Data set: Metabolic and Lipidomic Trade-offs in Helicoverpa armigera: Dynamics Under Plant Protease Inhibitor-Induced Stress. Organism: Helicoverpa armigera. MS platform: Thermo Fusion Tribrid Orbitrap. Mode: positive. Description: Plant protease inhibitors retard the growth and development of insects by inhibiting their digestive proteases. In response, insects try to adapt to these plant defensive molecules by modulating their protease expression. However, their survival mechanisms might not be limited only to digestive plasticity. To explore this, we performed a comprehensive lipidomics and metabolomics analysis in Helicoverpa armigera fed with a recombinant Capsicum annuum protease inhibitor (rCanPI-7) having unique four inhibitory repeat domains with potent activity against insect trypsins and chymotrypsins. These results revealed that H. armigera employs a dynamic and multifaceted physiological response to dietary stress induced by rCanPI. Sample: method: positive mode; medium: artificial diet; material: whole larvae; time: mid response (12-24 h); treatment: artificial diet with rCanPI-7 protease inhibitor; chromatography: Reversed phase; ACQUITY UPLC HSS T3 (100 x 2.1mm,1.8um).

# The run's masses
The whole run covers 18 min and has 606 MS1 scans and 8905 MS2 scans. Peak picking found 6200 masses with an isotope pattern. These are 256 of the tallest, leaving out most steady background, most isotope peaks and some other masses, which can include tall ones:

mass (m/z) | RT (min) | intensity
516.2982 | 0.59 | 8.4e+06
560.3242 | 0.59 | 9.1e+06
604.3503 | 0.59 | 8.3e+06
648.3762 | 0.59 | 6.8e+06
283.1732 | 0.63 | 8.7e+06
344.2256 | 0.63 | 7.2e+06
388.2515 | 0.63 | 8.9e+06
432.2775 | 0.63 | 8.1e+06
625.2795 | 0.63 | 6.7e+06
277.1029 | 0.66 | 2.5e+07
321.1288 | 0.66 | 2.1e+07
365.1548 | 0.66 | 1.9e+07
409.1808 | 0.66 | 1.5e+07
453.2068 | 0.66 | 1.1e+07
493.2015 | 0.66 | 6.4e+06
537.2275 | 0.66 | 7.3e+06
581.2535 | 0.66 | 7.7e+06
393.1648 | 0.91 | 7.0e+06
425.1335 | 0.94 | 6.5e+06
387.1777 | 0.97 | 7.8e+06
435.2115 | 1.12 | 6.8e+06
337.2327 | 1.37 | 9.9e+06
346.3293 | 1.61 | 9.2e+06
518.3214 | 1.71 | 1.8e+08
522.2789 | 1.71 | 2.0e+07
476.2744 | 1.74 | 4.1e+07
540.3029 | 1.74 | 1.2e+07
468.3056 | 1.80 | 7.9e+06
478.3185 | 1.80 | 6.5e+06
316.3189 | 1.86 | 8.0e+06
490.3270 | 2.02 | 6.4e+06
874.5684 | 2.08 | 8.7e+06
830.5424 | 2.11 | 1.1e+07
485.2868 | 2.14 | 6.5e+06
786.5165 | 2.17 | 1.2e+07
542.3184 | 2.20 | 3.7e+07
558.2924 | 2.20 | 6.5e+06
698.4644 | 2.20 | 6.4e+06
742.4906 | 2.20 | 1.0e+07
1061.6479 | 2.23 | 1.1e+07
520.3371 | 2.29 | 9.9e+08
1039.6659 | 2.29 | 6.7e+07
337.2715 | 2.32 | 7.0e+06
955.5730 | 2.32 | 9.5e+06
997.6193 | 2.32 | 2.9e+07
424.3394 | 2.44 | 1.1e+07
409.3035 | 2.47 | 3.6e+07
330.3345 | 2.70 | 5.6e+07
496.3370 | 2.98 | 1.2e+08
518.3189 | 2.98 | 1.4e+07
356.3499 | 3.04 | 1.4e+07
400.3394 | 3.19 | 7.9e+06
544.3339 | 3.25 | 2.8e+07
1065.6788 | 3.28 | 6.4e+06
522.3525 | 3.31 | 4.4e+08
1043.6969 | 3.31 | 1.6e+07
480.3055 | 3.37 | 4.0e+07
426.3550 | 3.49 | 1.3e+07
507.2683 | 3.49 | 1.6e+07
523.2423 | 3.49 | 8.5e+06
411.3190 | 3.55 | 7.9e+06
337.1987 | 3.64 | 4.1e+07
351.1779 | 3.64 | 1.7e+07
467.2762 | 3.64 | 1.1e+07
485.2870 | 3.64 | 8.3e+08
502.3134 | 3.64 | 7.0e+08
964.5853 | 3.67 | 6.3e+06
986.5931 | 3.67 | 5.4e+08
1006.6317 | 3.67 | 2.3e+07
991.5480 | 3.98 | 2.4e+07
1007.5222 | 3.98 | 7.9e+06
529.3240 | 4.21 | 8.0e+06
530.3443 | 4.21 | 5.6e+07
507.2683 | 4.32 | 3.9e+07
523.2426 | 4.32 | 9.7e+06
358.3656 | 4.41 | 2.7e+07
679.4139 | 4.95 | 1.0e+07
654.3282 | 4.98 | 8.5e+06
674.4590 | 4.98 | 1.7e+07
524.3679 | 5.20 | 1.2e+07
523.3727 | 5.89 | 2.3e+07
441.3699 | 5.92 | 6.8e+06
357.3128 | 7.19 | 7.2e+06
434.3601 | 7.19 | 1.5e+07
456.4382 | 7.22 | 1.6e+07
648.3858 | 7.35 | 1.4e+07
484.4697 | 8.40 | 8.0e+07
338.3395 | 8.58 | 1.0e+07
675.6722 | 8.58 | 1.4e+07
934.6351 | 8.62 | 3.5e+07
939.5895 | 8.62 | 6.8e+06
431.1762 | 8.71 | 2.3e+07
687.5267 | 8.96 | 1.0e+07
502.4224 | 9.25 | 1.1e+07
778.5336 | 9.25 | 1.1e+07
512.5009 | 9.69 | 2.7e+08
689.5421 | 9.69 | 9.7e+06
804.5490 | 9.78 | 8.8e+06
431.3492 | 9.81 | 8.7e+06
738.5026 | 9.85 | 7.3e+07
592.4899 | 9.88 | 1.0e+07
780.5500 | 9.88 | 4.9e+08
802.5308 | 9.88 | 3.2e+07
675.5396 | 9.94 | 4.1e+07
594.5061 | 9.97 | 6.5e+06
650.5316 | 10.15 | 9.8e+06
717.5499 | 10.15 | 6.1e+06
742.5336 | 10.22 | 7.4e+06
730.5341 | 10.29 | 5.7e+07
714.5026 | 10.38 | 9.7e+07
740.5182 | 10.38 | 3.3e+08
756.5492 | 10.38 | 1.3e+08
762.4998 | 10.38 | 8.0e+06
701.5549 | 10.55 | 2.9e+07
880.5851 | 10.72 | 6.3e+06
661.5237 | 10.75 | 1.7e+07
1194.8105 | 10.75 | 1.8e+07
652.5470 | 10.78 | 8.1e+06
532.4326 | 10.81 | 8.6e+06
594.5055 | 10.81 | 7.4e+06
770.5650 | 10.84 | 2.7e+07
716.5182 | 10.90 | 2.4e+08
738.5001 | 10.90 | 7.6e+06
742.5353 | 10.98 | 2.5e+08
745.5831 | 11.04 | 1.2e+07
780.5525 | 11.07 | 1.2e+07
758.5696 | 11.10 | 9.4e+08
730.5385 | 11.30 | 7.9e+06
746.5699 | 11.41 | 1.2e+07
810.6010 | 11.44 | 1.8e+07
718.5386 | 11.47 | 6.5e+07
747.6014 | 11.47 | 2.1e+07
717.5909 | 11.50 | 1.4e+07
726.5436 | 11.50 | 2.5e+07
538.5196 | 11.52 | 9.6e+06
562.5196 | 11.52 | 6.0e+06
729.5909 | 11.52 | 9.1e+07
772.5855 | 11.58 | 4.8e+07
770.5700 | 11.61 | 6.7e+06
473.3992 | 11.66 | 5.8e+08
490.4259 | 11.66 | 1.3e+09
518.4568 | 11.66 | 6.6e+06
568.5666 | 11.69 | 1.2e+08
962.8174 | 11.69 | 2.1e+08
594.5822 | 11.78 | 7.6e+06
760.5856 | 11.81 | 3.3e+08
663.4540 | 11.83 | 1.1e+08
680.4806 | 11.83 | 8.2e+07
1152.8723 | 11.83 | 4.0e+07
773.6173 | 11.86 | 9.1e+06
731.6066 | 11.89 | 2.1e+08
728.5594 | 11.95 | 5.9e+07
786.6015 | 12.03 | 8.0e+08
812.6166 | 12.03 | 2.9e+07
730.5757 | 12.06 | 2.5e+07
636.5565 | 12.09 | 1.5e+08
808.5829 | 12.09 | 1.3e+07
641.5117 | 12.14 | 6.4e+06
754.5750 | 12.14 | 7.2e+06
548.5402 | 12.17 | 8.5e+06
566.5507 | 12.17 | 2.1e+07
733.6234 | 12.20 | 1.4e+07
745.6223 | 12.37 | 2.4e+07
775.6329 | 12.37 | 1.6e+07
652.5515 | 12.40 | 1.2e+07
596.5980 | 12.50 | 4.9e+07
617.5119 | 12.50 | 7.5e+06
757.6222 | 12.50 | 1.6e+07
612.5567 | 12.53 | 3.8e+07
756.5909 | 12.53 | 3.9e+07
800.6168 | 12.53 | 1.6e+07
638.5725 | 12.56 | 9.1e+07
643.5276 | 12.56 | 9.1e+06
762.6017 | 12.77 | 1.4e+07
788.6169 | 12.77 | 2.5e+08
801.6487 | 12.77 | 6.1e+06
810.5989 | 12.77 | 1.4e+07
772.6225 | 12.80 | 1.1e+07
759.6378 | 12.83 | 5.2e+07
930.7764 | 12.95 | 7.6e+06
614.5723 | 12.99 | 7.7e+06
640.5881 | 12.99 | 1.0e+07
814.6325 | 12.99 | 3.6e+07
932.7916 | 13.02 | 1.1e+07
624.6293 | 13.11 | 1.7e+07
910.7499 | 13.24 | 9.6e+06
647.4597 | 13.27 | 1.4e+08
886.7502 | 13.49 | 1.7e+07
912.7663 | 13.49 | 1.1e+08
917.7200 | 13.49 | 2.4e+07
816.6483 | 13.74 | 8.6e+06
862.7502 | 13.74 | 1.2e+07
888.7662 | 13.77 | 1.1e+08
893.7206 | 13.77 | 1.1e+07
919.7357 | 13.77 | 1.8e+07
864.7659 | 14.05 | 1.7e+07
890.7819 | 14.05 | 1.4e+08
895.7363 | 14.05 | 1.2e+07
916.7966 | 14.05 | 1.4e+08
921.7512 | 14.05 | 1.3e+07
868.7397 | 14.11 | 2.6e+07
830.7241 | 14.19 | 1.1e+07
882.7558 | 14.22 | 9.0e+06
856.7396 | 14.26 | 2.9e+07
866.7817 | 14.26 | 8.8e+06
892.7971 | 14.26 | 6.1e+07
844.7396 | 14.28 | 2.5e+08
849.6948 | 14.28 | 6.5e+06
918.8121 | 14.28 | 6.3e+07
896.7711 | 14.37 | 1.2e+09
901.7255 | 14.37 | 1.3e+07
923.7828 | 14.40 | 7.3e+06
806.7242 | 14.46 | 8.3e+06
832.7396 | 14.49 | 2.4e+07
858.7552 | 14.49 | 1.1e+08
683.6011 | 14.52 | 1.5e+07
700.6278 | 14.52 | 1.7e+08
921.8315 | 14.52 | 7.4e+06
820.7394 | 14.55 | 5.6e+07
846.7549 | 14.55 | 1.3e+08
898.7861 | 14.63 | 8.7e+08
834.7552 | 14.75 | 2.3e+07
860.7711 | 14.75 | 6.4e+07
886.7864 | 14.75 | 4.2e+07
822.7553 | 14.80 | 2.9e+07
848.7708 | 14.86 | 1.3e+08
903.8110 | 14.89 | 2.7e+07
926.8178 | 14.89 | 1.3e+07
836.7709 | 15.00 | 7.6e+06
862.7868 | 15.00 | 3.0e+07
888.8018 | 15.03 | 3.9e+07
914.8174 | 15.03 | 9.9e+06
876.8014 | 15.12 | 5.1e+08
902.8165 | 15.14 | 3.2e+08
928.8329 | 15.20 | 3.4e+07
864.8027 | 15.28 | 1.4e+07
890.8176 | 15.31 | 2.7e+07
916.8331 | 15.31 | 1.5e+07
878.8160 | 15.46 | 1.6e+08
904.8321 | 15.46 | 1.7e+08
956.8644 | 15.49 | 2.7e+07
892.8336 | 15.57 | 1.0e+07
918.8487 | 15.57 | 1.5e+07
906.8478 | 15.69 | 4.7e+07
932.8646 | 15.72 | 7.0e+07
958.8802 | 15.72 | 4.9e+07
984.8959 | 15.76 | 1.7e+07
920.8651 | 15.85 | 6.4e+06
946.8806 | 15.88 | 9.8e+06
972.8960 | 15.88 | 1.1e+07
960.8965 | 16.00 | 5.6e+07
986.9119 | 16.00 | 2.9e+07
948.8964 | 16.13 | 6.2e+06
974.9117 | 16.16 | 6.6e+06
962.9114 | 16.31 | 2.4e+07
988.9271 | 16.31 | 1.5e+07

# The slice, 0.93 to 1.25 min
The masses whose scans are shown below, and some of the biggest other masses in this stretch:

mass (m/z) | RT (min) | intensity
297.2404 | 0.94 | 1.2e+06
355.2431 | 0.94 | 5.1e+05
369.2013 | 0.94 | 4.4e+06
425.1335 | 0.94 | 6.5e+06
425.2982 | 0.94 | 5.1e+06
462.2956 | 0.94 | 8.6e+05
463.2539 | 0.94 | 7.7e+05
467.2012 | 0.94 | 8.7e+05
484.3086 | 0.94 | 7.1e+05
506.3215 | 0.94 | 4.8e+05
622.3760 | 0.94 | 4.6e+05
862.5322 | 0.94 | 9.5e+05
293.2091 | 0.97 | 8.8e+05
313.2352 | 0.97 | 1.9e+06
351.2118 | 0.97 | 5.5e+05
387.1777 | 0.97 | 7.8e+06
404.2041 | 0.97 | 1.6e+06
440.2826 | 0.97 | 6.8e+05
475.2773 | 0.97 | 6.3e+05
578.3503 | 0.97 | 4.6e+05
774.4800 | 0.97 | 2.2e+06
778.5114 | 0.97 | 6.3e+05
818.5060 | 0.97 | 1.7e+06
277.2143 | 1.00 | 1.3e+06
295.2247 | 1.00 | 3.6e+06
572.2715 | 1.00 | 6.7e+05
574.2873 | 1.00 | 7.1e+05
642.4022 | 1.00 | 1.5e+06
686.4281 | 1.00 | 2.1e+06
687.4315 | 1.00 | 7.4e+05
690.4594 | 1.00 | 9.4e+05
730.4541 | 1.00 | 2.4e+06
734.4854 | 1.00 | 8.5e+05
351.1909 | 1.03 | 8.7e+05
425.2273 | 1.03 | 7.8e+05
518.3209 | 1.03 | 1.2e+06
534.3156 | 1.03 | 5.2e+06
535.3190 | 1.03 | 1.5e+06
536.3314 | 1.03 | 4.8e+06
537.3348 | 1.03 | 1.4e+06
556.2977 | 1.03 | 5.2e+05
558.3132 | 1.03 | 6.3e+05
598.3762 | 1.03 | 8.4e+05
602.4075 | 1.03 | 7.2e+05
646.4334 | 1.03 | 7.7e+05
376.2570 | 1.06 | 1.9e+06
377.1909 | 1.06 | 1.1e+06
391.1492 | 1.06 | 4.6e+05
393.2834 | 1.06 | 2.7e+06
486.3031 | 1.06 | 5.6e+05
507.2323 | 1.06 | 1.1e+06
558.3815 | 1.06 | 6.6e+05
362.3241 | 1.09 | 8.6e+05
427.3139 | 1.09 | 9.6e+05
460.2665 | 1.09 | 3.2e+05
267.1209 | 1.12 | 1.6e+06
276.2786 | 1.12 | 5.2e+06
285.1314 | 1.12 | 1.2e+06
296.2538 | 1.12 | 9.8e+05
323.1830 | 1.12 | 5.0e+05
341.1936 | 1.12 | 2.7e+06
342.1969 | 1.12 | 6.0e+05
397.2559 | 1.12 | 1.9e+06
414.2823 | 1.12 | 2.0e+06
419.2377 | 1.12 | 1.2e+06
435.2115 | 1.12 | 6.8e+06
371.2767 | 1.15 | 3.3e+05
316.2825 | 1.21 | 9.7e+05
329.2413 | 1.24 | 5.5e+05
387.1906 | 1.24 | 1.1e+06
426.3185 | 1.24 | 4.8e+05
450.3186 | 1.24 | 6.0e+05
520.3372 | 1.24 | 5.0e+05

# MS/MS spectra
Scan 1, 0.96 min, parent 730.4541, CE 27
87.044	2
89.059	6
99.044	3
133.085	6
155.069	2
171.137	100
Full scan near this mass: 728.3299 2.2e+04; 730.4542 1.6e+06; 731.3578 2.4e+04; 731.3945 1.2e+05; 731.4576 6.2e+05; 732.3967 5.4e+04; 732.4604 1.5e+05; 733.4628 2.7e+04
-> Tentatively CCCCCCCC(=O)OCCOCCOCCOCCOCCOCCOCCOCCOCCOCCOC(=O)CCCCC(=O)O or a related isomer (C34H64O15, [M+NH4]+). Estimated probability 0.51.
Peak formulas, by exact mass: 171.137 C10H19O2+; 133.085 C6H13O3+; 89.059 C4H9O2+
Candidates for C34H64O15 [M+NH4]+, with the chance of each: CCCCCCCC(=O)OCCOCCOCCOCCOCCOCCOCCOCCOCCOCCOC(=O)CCCCC(=O)O, p=0.42; CCCCC(CC)C(=O)OCCOCCOCCOCCOCCOCCOCCOCCOCCOCCOC(=O)CCCCC(=O)O, p=0.14; not listed, p=0.44

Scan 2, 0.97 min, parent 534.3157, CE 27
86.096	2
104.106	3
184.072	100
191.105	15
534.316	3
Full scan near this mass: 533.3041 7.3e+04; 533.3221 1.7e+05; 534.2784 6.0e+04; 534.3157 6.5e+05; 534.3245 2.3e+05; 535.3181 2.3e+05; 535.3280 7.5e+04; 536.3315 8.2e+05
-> Likely the lipid PC 18:2 (C26H48NO8P, [M+H]+). A better scan would help confirm this. Estimated probability 0.81.
Peak formulas, by exact mass: 534.316 precursor; 191.105 C12H15O2+; 184.072 C5H15NO4P+

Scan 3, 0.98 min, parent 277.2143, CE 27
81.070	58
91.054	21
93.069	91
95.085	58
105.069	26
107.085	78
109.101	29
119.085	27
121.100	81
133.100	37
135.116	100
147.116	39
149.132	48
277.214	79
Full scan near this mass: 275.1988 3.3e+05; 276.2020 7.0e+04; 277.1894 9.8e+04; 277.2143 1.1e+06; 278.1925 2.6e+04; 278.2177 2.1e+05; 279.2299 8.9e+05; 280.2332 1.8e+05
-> The ion is C18H29O2+. Estimated probability 1.00.
Peak formulas, by exact mass: 277.214 precursor; 149.132 C11H17+; 147.116 C11H15+; 135.116 C10H15+; 133.100 C10H13+; 121.100 C9H13+; 119.085 C9H11+; 109.101 C8H13+; 107.085 C8H11+; 105.069 C8H9+; 95.085 C7H11+; 93.069 C7H9+; 91.054 C7H7+; 81.070 C6H9+

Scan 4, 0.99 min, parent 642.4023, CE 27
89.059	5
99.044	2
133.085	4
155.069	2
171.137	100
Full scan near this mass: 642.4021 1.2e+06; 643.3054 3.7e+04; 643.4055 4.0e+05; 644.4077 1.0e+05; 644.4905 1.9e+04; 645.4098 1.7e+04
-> By mass alone: 89.059 C4H9O2+. Ranked ion formulas (unconfirmed): C30H60NO13+ 0.38; C37H56NO8+ 0.09. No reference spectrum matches.

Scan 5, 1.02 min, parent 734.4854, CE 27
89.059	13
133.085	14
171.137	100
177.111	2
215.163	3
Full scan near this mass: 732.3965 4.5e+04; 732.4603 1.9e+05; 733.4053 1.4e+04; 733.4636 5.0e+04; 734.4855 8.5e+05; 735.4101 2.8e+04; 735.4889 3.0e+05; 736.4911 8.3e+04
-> [M+NH4]+ of C34H68O15, probably CCCCCCCC(=O)OCCOCCOCCOCCOCCOCCOCCOCCOCCOCCOCCOCCOCCO. Estimated probability 0.73. Class: Fatty Acyls.
Peak formulas, by exact mass: 171.137 C10H19O2+ (*CCOC(=O)CCCCCCC); 133.085 C6H13O3+ (*CCOCCOCCO); 89.059 C4H9O2+ (*CCOCCO)
Candidates for C34H68O15 [M+NH4]+, with the chance of each: CCCCCCCC(=O)OCCOCCOCCOCCOCCOCCOCCOCCOCCOCCOCCOCCOCCO, p=0.73; CCCCC(CC)C(=O)OCCOCCOCCOCCOCCOCCOCCOCCOCCOCCOCCOCCOCCO, p=0.04; not listed, p=0.23

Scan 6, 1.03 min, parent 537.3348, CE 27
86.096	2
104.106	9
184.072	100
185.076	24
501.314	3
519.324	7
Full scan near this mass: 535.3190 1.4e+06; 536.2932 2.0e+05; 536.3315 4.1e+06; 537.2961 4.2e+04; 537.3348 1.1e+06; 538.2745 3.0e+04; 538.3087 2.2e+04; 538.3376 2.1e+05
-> A weak lead: LPC 18:2;O, C26H50NO8P, [M+H]+. What was isolated is the M+1 isotope of that ion. Estimated probability 0.50.

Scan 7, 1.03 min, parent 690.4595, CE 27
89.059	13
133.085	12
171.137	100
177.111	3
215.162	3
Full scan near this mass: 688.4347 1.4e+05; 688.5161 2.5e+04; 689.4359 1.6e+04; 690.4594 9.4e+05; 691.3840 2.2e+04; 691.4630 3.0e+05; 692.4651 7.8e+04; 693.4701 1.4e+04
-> [M+NH4]+ of C32H64O14, probably CCCCCCCC(=O)OCCOCCOCCOCCOCCOCCOCCOCCOCCOCCOCCOCCO. Estimated probability 0.76.
Peak formulas, by exact mass: 171.137 C10H19O2+ (*CCOC(=O)CCCCCCC); 133.085 C6H13O3+ (*CCOCCOCCO); 89.059 C4H9O2+ (*CCOCCO)
Candidates for C32H64O14 [M+NH4]+, with the chance of each: CCCCCCCC(=O)OCCOCCOCCOCCOCCOCCOCCOCCOCCOCCOCCOCCO, p=0.76; not listed, p=0.24

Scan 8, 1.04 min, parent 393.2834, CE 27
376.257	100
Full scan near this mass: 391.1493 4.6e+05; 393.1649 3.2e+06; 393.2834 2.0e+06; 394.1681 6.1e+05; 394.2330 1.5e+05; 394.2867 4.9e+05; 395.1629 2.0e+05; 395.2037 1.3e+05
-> Best ion formula, uncertain: C21H37N4O3+. Another ion of the same compound would help confirm this. Estimated probability 0.72. The spectrum may be mixed.
Peak formulas, by exact mass: 376.257 C21H34N3O3+ (NH3 lost)

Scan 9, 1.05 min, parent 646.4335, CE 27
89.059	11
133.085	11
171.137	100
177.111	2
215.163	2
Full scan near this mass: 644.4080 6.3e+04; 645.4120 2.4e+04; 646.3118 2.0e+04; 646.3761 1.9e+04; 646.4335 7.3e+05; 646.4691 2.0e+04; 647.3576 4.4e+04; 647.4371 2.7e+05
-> [M+NH4]+ of C30H60O13, probably CCCCCCCC(=O)OCCOCCOCCOCCOCCOCCOCCOCCOCCOCCOCCO. Estimated probability 0.73.
Peak formulas, by exact mass: 171.137 C10H19O2+ (*CCOC(=O)CCCCCCC); 133.085 C6H13O3+ (*CCOCCOCCO); 89.059 C4H9O2+ (*CCOCCO)
Candidates for C30H60O13 [M+NH4]+, with the chance of each: CCCCCCCC(=O)OCCOCCOCCOCCOCCOCCOCCOCCOCCOCCOCCO, p=0.73; CCCCC(CC)C(=O)OCCOCCOCCOCCOCCOCCOCCOCCOCCOCCOCCO, p=0.07; not listed, p=0.20

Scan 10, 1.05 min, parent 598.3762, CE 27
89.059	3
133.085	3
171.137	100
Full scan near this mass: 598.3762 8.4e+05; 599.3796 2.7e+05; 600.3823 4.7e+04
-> Ranked ion formulas (unconfirmed): C35H52NO7+ 0.13; C28H56NO12+ 0.10. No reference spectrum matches.

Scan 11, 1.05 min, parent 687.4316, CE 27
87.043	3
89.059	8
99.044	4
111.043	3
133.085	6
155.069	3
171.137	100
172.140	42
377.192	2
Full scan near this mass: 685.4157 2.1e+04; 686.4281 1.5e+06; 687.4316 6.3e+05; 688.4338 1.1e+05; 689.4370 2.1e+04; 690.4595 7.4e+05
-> Likely formula C32H60O14 ([M+NH4]+, ion C32H64NO14+). What was isolated is the M+1 isotope of that ion. Estimated probability 0.82.

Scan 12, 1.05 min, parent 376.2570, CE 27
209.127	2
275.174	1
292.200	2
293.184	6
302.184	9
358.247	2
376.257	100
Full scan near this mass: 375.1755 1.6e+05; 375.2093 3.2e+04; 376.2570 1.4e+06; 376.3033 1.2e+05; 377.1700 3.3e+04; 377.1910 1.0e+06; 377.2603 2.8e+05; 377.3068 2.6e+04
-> [M+H]+ of C21H33N3O3, probably CC(C)(C)C(=O)Nc1cc(NC(=O)C(C)(C)C)cc(NC(=O)C(C)(C)C)c1. Estimated probability 0.76.
Peak formulas, by exact mass: 376.257 precursor; 358.247 C21H32N3O2+ (H2O lost); 302.184 C17H24N3O2+ (C4H10O lost); 293.184 C16H25N2O3+ (C5H9N lost); 292.200 C16H26N3O2+ (*Nc1cc(NC(=O)C(C)(C)C)cc(NC(=O)C(C)(C)C)c1); 275.174 C16H23N2O2+ (*c1cc(NC(=O)C(C)(C)C)cc(NC(=O)C(C)(C)C)c1); 209.127 C11H17N2O2+
Candidates for C21H33N3O3 [M+H]+, with the chance of each: CC(C)(C)C(=O)Nc1cc(NC(=O)C(C)(C)C)cc(NC(=O)C(C)(C)C)c1, p=0.76; not listed, p=0.24

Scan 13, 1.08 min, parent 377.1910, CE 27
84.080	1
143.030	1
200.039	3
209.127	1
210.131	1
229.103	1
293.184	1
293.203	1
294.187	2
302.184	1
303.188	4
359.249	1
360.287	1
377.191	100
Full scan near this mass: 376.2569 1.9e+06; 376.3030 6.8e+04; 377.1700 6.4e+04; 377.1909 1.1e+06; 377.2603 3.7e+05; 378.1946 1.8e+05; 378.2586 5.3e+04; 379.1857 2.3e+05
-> Losses from the precursor: C2H2O3 to 303.188. By mass alone: 84.080 C5H10N+. Often a marker: 84.080 (lysine or pipecolate immonium); isomers are possible. Formula: undetermined. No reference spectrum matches.

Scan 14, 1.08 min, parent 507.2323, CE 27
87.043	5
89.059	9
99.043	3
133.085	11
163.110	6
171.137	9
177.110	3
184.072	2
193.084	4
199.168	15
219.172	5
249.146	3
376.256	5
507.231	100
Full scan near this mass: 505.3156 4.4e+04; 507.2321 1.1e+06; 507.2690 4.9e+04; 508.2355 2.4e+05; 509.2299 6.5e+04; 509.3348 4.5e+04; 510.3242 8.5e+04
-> By mass alone: 89.059 C4H9O2+, 87.043 C4H7O2+. Often a marker: 89.059 (polyethylene glycol unit); isomers are possible. Formula: undetermined. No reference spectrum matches.

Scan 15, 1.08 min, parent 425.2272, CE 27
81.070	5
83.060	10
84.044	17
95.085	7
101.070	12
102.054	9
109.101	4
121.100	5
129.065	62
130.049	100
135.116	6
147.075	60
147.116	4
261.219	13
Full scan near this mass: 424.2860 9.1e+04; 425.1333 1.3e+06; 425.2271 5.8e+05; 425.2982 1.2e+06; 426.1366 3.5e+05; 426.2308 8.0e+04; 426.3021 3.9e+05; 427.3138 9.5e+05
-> By mass alone: 130.049 C5H8NO3+, 121.100 C9H13+, 102.054 C4H8NO2+, 101.070 C4H9N2O+, 95.085 C7H11+, 84.044 C4H6NO+, 83.060 C4H7N2+, 81.070 C6H9+. Often a marker: 84.044 (glutamate or glutamine fragment); isomers are possible. Ranked ion formulas (unconfirmed): C21H33N2O7+ 0.20. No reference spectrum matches. The spectrum may be mixed.

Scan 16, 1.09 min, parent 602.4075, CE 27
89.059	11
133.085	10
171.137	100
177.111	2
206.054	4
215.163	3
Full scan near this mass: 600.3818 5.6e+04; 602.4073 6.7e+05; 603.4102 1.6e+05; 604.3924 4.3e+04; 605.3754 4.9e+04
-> [M+NH4]+ of C28H56O12; best candidate, uncertain: CCCCCCCC(=O)OCCOCCOCCOCCOCCOCCOCCOCCOCCOCCO. Estimated probability 0.59.
Peak formulas, by exact mass: 171.137 C10H19O2+; 133.085 C6H13O3+; 89.059 C4H9O2+
Candidates for C28H56O12 [M+NH4]+, with the chance of each: CCCCCCCC(=O)OCCOCCOCCOCCOCCOCCOCCOCCOCCOCCO, p=0.59; CCCCC(CC)C(=O)OCCOCCOCCOCCOCCOCCOCCOCCOCCOCCO, p=0.19; not listed, p=0.22

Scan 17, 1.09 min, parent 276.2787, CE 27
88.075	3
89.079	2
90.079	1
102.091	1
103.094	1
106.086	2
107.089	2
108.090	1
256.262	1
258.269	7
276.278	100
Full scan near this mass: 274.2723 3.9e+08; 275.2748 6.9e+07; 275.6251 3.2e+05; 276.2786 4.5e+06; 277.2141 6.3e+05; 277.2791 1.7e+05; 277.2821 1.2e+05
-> Losses from the precursor: H2O to 258.269. Formula: undetermined. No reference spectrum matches.

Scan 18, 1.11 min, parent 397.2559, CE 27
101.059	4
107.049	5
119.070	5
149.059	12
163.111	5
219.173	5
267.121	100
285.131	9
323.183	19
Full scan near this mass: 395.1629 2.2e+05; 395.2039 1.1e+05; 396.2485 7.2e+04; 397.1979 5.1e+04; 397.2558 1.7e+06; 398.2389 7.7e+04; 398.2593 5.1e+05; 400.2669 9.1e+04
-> [M+H]+ of C22H36O6, probably CC(C)(C)c1cc(CCC(=O)OCC(CO)(CO)CO)cc(C(C)(C)C)c1O. Estimated probability 0.74.
Peak formulas, by exact mass: 323.183 C18H27O5+ (C4H10O lost); 285.131 C14H21O6+; 267.121 C14H19O5+; 219.173 C15H23O+ (*Cc1cc(C(C)(C)C)c(O)c(C(C)(C)C)c1); 163.111 C11H15O+; 149.059 C9H9O2+; 119.070 C5H11O3+ (*CC(CO)(CO)CO); 107.049 C7H7O+ hydroxybenzyl; 101.059 C5H9O2+
Candidates for C22H36O6 [M+H]+, with the chance of each: CC(C)(C)c1cc(CCC(=O)OCC(CO)(CO)CO)cc(C(C)(C)C)c1O, p=0.74; not listed, p=0.26

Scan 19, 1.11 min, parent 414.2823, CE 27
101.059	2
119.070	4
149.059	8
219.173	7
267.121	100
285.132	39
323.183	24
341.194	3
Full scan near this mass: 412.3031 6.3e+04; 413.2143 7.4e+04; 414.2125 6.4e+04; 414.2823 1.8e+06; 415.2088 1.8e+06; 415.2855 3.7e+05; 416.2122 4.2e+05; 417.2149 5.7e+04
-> Comes out with scan 18, and together they fit one molecule, C22H36O6, as [M+H]+ there and [M+NH4]+ here. The ion is then C22H40NO6+.

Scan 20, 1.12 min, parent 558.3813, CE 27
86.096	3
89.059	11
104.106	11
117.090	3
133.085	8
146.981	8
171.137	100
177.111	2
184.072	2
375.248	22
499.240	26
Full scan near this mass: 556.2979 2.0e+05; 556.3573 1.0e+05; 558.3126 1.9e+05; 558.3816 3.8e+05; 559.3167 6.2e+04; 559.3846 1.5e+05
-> [M+NH4]+ of C26H52O11; best candidate, uncertain: CCCCCCCC(=O)OCCOCCOCCOCCOCCOCCOCCOCCOCCO. Estimated probability 0.70.
Peak formulas, by exact mass: 171.137 C10H19O2+; 133.085 C6H13O3+; 89.059 C4H9O2+
Candidates for C26H52O11 [M+NH4]+, with the chance of each: CCCCCCCC(=O)OCCOCCOCCOCCOCCOCCOCCOCCOCCO, p=0.70; CCCCC(CC)C(=O)OCCOCCOCCOCCOCCOCCOCCOCCOCCO, p=0.05; not listed, p=0.25

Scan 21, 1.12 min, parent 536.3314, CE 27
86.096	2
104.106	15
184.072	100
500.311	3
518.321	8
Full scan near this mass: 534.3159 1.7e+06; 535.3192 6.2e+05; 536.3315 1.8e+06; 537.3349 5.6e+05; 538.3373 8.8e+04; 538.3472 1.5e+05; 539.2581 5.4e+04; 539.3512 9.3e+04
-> A weak lead: LPC 18:2;O, C26H50NO8P, [M+H]+. Estimated probability 0.94.
Peak formulas, by exact mass: 518.321 C26H49NO7P+ (H2O lost); 184.072 C5H15NO4P+; 104.106 C5H14NO+

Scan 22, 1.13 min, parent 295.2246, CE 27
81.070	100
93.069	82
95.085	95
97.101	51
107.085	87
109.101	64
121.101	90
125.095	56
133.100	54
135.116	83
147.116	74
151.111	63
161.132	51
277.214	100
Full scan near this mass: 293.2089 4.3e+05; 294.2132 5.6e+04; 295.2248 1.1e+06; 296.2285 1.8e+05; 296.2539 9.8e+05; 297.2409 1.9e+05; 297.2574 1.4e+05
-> Best ion formula, uncertain: C18H31O3+. Estimated probability 0.80.
Peak formulas, by exact mass: 277.214 C18H29O2+ (H2O lost); 161.132 C12H17+; 151.111 C10H15O+; 147.116 C11H15+; 135.116 C10H15+; 133.100 C10H13+; 125.095 C8H13O+; 121.101 C9H13+; 109.101 C8H13+; 107.085 C8H11+; 97.101 C7H13+; 95.085 C7H11+; 93.069 C7H9+; 81.070 C6H9+

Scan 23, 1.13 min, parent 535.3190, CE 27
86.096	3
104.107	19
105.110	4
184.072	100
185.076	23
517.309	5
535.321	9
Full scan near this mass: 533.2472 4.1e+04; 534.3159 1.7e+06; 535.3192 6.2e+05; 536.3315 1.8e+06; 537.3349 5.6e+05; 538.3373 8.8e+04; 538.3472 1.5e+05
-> Likely the lipid PC 18:2 (C26H48NO8P, [M+H]+). What was isolated is the M+1 isotope of that ion. Estimated probability 0.80.

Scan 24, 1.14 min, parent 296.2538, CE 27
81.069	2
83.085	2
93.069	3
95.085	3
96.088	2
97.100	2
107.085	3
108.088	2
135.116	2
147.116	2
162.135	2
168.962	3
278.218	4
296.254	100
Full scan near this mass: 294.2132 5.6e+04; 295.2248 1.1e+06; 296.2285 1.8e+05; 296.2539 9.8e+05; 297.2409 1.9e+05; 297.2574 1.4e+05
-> By mass alone: 83.085 C6H11+. Formula: undetermined. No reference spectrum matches.

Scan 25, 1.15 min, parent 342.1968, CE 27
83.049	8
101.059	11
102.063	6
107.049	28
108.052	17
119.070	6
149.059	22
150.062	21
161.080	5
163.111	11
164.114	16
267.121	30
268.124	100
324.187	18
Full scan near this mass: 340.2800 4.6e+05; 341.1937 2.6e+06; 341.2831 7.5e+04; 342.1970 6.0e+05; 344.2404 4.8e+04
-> Losses from the precursor: H2O to 324.187. By mass alone: 119.070 C5H11O3+. Formula: undetermined. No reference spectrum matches.

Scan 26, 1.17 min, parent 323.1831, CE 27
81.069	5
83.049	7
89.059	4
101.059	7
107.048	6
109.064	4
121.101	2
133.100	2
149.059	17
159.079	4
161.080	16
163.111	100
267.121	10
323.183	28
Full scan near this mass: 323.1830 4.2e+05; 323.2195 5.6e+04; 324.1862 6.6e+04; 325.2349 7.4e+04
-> Comes out with scan 18, which has this ion among its fragments, so it may be a piece formed before the scan. Going by this scan only: Best ion formula, uncertain: C18H27O5+. This spectrum alone may not be enough to confirm it. Estimated probability 0.67.
Peak formulas, by exact mass: 323.183 precursor; 267.121 C14H19O5+ (C4H8 lost); 163.111 C11H15O+; 161.080 C7H13O4+; 149.059 C9H9O2+; 107.048 C7H7O+; 101.059 C5H9O2+; 83.049 C5H7O+; 81.069 C6H9+

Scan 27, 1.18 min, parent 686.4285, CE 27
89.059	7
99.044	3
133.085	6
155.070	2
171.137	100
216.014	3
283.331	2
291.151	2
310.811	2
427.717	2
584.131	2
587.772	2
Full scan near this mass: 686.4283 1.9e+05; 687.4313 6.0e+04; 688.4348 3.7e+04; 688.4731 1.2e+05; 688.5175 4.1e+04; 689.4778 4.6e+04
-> Likely formula C32H60O14 ([M+NH4]+, ion C32H64NO14+). Estimated probability 0.90.
Peak formulas, by exact mass: 171.137 C10H19O2+; 133.085 C6H13O3+; 89.059 C4H9O2+
Candidates for C32H60O14 [M+NH4]+, with the chance of each: CCCCCCCC(=O)OCCOCCOCCOCCOCCOCCOCCOCCOCCOC(=O)CCCCC(=O)O, p=0.12; CCCCC(CC)C(=O)OCCOCCOCCOCCOCCOCCOCCOCCOCCOC(=O)CCCCC(=O)O, p=0.04; not listed, p=0.84

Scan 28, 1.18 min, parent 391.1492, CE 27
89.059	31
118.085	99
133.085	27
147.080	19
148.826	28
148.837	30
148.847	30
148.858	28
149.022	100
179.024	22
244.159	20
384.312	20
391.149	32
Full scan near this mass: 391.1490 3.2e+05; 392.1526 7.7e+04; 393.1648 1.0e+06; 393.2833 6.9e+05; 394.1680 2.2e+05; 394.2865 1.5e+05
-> Best ion formula, uncertain: C22H24NaO5+. Another ion of the same compound would help confirm this.

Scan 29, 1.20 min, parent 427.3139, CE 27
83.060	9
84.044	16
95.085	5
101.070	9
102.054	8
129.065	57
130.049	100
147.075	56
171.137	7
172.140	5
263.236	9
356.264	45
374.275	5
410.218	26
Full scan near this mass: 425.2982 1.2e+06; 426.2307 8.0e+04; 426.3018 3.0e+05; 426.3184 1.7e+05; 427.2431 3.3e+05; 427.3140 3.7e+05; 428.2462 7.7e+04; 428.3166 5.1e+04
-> Likely formula C23H42N2O5 ([M+H]+, ion C23H43N2O5+). Estimated probability 0.92.
Peak formulas, by exact mass: 263.236 C18H31O+; 171.137 C10H19O2+; 147.075 C5H11N2O3+; 130.049 C5H8NO3+; 129.065 C5H9N2O2+; 102.054 C4H8NO2+; 101.070 C4H9N2O+; 95.085 C7H11+; 84.044 C4H6NO+; 83.060 C4H7N2+

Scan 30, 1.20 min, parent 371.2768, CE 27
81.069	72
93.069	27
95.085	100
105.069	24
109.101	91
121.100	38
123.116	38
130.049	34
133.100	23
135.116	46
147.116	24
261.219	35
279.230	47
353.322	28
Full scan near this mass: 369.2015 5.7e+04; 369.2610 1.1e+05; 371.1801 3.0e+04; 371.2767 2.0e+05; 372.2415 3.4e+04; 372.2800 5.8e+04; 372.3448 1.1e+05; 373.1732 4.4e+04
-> Best ion formula, uncertain: C21H39O5+. Estimated probability 0.77.
Peak formulas, by exact mass: 279.230 C18H31O2+ (C3H8O3 lost); 261.219 C18H29O+; 147.116 C11H15+; 135.116 C10H15+; 133.100 C10H13+; 123.116 C9H15+; 121.100 C9H13+; 109.101 C8H13+; 105.069 C8H9+; 95.085 C7H11+; 93.069 C7H9+; 81.069 C6H9+

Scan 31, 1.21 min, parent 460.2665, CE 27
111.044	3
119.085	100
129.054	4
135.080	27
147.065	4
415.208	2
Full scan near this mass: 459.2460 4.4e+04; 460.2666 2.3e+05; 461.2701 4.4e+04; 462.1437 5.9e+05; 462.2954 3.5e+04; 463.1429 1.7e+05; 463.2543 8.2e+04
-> By mass alone: 119.085 C9H11+. Ranked ion formulas (unconfirmed): C19H43NO9P+ 0.29; C21H38N3O8+ 0.12. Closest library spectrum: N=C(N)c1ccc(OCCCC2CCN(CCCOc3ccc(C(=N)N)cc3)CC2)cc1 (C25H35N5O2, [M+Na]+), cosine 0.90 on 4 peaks; too weak to name it.

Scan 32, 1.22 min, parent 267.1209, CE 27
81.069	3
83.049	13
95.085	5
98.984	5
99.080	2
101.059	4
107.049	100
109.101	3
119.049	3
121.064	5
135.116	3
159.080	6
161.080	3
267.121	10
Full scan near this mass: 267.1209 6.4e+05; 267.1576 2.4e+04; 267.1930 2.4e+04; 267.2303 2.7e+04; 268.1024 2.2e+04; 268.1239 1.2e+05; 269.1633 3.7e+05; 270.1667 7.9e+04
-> Appears at about the same time as scan 18, which has this ion among its fragments, so it may be a piece formed before the scan. From this scan alone: The ion is C14H19O5+. Estimated probability 0.99.
Peak formulas, by exact mass: 267.121 precursor; 159.080 C11H11O+; 121.064 C8H9O+; 107.049 C7H7O+; 95.085 C7H11+; 83.049 C5H7O+

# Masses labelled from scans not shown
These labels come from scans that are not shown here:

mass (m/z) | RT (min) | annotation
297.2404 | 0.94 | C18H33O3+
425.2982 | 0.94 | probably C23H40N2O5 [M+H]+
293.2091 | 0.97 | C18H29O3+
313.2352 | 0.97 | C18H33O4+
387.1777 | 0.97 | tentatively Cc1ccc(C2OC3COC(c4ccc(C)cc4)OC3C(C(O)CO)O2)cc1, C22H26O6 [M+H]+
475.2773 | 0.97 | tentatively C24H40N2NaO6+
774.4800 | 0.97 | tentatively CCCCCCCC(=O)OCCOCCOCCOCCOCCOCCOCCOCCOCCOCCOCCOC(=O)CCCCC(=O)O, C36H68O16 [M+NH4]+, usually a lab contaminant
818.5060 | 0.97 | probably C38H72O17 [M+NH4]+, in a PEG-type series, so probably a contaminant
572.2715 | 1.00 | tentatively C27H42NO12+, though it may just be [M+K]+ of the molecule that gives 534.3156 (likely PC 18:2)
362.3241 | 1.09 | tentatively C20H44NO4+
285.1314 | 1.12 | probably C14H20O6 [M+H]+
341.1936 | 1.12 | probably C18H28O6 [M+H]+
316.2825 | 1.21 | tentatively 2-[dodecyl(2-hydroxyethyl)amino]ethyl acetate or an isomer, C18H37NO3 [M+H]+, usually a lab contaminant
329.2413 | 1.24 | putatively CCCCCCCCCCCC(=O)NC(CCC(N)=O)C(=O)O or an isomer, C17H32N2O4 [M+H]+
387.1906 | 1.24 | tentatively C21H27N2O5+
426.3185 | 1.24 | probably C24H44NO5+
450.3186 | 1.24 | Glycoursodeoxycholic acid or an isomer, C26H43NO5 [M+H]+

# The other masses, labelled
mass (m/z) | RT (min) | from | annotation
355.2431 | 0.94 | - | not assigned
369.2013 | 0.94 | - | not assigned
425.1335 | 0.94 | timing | probably [M+K]+ of the molecule that gives 387.1777 (C22H26O6)
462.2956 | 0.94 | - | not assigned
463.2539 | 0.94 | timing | probably [M+K]+ of the molecule that gives 425.2982 (C23H40N2O5)
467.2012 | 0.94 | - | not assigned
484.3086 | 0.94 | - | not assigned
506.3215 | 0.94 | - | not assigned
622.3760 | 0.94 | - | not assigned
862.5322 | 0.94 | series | probably an ethoxylated polymer, in a series 44.026 Da apart in neutral mass
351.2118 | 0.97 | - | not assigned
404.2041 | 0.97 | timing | probably [M+NH4]+ of the molecule that gives 387.1777 (C22H26O6)
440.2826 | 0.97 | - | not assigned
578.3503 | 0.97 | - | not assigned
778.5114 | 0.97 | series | probably an ethoxylated polymer, in a series 44.026 Da apart in neutral mass
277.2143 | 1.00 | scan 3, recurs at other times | C18H29O2+ (perhaps background, or a peak's tail)
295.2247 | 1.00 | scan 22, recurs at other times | tentatively C18H31O3+ (perhaps background, or a peak's tail)
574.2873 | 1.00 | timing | probably [M+K]+ of the molecule that gives 536.3314 (tentatively LPC 18:2;O)
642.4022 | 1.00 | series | probably an ethoxylated polymer, in a series 44.026 Da apart in neutral mass
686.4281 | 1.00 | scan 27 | probably C32H60O14 [M+NH4]+, in a PEG-type series, so probably a contaminant
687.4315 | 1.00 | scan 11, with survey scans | probably an isotope peak of 686.4281
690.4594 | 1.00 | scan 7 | likely CCCCCCCC(=O)OCCOCCOCCOCCOCCOCCOCCOCCOCCOCCOCCOCCO, C32H64O14 [M+NH4]+, usually a lab contaminant
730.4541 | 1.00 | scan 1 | tentatively CCCCCCCC(=O)OCCOCCOCCOCCOCCOCCOCCOCCOCCOCCOC(=O)CCCCC(=O)O or an isomer, C34H64O15 [M+NH4]+, usually a lab contaminant
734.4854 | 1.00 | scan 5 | likely CCCCCCCC(=O)OCCOCCOCCOCCOCCOCCOCCOCCOCCOCCOCCOCCOCCO, C34H68O15 [M+NH4]+, usually a lab contaminant
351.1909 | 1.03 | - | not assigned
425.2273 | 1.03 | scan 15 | not assigned
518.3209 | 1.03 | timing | probably [M+H-H2O]+ of the molecule that gives 536.3314 (tentatively LPC 18:2;O)
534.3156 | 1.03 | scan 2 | likely PC 18:2, C26H48NO8P [M+H]+
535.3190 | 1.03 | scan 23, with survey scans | probably an isotope peak of 534.3156
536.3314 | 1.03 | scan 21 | tentatively LPC 18:2;O, C26H50NO8P [M+H]+
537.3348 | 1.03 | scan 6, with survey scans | probably an isotope peak of 536.3314
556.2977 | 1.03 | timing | probably [M+Na]+ of the molecule that gives 534.3156 (likely PC 18:2)
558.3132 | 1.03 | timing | probably [M+Na]+ of the molecule that gives 536.3314 (tentatively LPC 18:2;O)
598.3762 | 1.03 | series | probably an ethoxylated polymer, in a series 44.026 Da apart in neutral mass
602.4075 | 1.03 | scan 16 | tentatively CCCCCCCC(=O)OCCOCCOCCOCCOCCOCCOCCOCCOCCOCCO, C28H56O12 [M+NH4]+, usually a lab contaminant
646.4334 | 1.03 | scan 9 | likely CCCCCCCC(=O)OCCOCCOCCOCCOCCOCCOCCOCCOCCOCCOCCO, C30H60O13 [M+NH4]+, usually a lab contaminant
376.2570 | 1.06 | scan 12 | likely CC(C)(C)C(=O)Nc1cc(NC(=O)C(C)(C)C)cc(NC(=O)C(C)(C)C)c1, C21H33N3O3 [M+H]+, usually a lab contaminant
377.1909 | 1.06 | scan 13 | not assigned
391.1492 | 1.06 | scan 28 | tentatively C22H24NaO5+
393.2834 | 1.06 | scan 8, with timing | probably [M+NH4]+ of the molecule that gives 376.2570 (C21H33N3O3), usually a lab contaminant
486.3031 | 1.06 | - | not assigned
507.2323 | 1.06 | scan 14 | not assigned
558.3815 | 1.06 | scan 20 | tentatively CCCCCCCC(=O)OCCOCCOCCOCCOCCOCCOCCOCCOCCO, C26H52O11 [M+NH4]+, usually a lab contaminant
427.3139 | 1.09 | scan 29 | probably C23H42N2O5 [M+H]+
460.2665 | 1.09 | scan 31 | not assigned
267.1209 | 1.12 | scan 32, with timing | C14H19O5+, probably an in-source fragment of the molecule that gives 397.2559 (C22H36O6), usually a lab contaminant
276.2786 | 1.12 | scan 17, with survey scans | probably an isotope peak of 274.2723
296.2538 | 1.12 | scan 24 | not assigned
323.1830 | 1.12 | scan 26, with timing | C18H27O5+, probably an in-source fragment of the molecule that gives 397.2559 (C22H36O6), usually a lab contaminant
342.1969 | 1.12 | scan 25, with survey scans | probably an isotope peak of 341.1936
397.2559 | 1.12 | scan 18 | likely CC(C)(C)c1cc(CCC(=O)OCC(CO)(CO)CO)cc(C(C)(C)C)c1O, C22H36O6 [M+H]+, usually a lab contaminant
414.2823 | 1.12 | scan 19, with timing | probably [M+NH4]+ of the molecule that gives 397.2559 (C22H36O6), usually a lab contaminant
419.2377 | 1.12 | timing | probably [M+Na]+ of the molecule that gives 397.2559 (C22H36O6), usually a lab contaminant
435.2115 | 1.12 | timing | probably [M+K]+ of the molecule that gives 397.2559 (C22H36O6), usually a lab contaminant
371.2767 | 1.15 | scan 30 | tentatively C21H39O5+
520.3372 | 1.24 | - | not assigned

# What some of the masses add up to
- At 0.94 min, 2 masses probably come from one molecule, C23H40N2O5: 425.2982 [M+H]+ and 463.2539 [M+K]+.
- At 0.97 min, 3 masses probably come from one molecule, tentatively Cc1ccc(C2OC3COC(c4ccc(C)cc4)OC3C(C(O)CO)O2)cc1 (C22H26O6): 387.1777 [M+H]+, 404.2041 [M+NH4]+ and 425.1335 [M+K]+.
- At 1.03 min, 2 masses probably come from one molecule, likely PC 18:2 (C26H48NO8P): 534.3156 [M+H]+ and 556.2977 [M+Na]+.
- At 1.03 min, 4 masses probably come from one molecule, tentatively LPC 18:2;O (C26H50NO8P): 536.3314 [M+H]+, 558.3132 [M+Na]+, 574.2873 [M+K]+ and 518.3209 [M+H-H2O]+.
- At 1.06 min, 2 masses probably come from one molecule, likely CC(C)(C)C(=O)Nc1cc(NC(=O)C(C)(C)C)cc(NC(=O)C(C)(C)C)c1 (C21H33N3O3), usually a lab contaminant: 376.2570 [M+H]+ and 393.2834 [M+NH4]+.
- At 1.12 min, 6 masses probably come from one molecule, likely CC(C)(C)c1cc(CCC(=O)OCC(CO)(CO)CO)cc(C(C)(C)C)c1O (C22H36O6), usually a lab contaminant: 397.2559 [M+H]+, 419.2377 [M+Na]+, 414.2823 [M+NH4]+, 435.2115 [M+K]+, 267.1209 fragment and 323.1830 fragment.